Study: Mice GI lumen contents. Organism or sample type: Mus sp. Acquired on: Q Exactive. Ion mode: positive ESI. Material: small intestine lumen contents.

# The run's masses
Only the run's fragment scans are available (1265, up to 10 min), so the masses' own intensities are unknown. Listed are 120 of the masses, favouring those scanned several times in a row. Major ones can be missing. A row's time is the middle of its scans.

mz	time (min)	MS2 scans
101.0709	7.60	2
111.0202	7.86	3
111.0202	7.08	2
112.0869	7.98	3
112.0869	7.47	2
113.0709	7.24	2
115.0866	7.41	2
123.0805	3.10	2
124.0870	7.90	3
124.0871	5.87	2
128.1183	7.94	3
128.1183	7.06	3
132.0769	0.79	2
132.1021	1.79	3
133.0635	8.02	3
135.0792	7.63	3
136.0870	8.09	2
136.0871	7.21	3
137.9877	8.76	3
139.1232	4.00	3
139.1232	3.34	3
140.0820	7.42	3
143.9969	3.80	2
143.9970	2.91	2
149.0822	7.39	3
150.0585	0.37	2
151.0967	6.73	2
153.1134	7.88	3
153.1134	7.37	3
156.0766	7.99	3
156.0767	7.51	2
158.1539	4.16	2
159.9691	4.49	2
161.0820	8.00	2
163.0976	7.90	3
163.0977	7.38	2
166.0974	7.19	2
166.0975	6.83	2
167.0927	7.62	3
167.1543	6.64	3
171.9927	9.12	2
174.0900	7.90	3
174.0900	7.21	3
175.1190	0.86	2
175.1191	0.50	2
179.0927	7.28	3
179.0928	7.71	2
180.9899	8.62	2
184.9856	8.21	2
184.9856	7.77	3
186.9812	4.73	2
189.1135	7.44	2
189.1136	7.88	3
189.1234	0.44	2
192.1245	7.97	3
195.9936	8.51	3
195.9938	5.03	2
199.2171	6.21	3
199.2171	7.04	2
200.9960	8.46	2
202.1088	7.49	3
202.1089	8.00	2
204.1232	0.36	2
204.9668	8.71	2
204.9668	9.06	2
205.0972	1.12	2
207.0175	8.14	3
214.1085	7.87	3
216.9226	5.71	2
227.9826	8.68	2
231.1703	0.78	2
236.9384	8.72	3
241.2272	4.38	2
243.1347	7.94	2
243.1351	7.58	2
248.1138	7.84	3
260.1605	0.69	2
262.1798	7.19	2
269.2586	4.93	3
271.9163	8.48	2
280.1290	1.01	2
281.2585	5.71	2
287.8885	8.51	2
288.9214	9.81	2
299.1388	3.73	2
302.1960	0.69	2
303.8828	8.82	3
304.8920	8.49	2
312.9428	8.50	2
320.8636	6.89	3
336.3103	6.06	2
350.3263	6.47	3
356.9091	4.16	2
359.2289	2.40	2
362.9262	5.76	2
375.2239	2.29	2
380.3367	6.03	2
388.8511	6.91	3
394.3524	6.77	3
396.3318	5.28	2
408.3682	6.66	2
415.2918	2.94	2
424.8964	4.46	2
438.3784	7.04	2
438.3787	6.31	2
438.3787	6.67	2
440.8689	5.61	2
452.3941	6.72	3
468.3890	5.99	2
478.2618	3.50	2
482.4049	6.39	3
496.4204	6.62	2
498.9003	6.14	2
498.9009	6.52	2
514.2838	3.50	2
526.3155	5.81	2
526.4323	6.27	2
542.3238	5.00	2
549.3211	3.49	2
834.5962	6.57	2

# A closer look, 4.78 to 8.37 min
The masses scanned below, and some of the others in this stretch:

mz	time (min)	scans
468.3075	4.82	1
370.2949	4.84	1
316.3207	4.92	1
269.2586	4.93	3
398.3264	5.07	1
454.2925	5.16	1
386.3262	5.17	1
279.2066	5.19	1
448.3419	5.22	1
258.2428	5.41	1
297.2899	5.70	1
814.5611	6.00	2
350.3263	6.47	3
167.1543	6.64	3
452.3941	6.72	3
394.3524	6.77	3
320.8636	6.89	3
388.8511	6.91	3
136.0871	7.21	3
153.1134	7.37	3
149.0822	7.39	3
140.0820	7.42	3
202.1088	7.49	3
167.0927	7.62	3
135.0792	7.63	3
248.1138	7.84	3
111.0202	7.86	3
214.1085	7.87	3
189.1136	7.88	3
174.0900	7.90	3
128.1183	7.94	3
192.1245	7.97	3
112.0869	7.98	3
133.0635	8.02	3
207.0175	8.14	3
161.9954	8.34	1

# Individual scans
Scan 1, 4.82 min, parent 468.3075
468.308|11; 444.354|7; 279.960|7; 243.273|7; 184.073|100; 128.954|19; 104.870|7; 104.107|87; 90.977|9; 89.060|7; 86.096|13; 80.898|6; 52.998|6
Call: Assigned product ions: 184.073 C5H15NO4P+, 104.107 C5H14NO+, 86.096 C5H12N+. [M+H]+ of LPC 14:0, C22H46NO7P (rule-based lipid annotation).

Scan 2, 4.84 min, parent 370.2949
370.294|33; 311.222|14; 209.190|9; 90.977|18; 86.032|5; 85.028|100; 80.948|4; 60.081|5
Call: Level 3: CAR 14:1 | C21H39NO4 | [M+H]+. The chain is known only by its carbons and double bonds.

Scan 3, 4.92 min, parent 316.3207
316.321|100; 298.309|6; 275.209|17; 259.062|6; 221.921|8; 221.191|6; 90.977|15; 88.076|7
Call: Tentative composition C19H42NO2+.

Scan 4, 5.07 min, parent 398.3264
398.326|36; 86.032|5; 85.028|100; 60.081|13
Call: Fragments: 85.028 C4H5O2+, 60.081 C3H10N+. Lipid: CAR 16:1 (C23H43NO4, [M+H]+).

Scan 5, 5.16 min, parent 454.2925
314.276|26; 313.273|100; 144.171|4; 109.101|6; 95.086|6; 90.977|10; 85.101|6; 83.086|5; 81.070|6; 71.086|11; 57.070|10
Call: Assigned product ions: 313.273 C19H37O3+, 109.101 C8H13+, 95.086 C7H11+, 85.101 C6H13+, 71.086 C5H11+, 57.070 C4H9+. Level 3: LPE 16:0 | C21H44NO7P | [M+H]+.

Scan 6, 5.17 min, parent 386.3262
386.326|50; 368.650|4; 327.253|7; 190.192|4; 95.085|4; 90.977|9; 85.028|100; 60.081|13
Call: CAR 15:0, C22H43NO4, [M+H]+; acylcarnitine by its class-specific fragments. The spectrum gives chain length, not branching or attachment site.

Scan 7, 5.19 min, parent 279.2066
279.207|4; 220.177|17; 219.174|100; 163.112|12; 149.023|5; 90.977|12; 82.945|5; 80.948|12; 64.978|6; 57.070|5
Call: Ion C16H27N2O2+, likely [M+H]+ of C16H26N2O2; structure open. Estimated probability 0.99. Class: Benzene and substituted derivatives.

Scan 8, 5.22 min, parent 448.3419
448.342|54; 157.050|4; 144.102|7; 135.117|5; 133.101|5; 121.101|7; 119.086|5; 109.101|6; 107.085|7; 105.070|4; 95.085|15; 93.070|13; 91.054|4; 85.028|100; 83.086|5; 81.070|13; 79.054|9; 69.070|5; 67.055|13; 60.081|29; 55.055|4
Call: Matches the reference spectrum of CAR 20:4: C27H45NO4, ion [M+H]+.

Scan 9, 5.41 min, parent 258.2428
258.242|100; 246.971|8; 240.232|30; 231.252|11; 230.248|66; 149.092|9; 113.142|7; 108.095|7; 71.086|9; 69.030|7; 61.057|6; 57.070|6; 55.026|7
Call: Ion C15H32NO2+, likely [M+H]+ of C15H31NO2; structure open. A better scan would help confirm this. Estimated probability 0.84.

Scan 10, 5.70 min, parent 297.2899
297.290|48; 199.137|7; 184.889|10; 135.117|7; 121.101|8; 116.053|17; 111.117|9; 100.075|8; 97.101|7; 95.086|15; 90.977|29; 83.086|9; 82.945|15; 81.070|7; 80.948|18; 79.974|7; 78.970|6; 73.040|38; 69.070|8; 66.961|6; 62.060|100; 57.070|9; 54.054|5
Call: Tentatively [(Z)-heptadec-8-enyl]urea, CCCCCCCCC=CCCCCCCCNC(N)=O or a related isomer (C18H36N2O, [M+H]+). A better scan would help confirm this. Estimated probability 0.61.

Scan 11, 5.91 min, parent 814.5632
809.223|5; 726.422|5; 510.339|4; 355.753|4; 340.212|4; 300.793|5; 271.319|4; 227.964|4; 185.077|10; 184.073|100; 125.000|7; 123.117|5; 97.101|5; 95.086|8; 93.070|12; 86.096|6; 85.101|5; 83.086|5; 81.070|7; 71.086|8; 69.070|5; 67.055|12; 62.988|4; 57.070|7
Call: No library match. No formula scored well. Low-mass fragments fit 95.086 C7H11+, 93.070 C7H9+, 81.070 C6H9+, 71.086 C5H11+, 67.055 C5H7+.

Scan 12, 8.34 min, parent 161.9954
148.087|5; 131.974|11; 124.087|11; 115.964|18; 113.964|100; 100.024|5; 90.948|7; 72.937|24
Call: Reads as iron adduct ion (FeC2H11O3Na+). Estimated probability 0.96.

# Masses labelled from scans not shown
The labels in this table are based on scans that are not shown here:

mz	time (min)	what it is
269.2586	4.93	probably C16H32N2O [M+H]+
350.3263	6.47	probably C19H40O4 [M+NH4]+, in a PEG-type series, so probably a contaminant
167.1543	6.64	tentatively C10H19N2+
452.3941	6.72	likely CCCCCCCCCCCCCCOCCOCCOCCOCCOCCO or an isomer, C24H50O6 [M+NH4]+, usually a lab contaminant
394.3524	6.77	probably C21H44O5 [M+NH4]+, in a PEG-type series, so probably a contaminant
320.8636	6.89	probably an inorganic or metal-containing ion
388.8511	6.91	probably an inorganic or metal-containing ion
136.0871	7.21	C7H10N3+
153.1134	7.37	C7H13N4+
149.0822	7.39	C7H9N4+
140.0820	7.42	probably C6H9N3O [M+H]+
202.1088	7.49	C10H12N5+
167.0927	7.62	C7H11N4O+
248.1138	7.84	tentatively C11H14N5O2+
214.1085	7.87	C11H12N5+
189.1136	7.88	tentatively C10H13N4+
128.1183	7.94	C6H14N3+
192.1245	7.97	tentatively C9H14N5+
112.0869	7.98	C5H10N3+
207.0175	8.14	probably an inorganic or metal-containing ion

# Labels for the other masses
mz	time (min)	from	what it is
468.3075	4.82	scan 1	LPC 14:0, C22H46NO7P [M+H]+
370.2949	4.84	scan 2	CAR 14:1, C21H39NO4 [M+H]+
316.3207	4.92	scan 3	tentatively C19H42NO2+
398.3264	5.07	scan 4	CAR 16:1, C23H43NO4 [M+H]+
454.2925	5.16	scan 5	LPE 16:0, C21H44NO7P [M+H]+
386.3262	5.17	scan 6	CAR 15:0, C22H43NO4 [M+H]+
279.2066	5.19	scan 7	probably C16H26N2O2 [M+H]+
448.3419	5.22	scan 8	putatively CAR 20:4, C27H45NO4 [M+H]+
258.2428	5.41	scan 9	probably C15H31NO2 [M+H]+
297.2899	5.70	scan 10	tentatively [(Z)-heptadec-8-enyl]urea or an isomer, C18H36N2O [M+H]+
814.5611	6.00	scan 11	unassigned
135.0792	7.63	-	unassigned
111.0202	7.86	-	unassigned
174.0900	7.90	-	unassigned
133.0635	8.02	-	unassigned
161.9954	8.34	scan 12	probably an iron adduct ion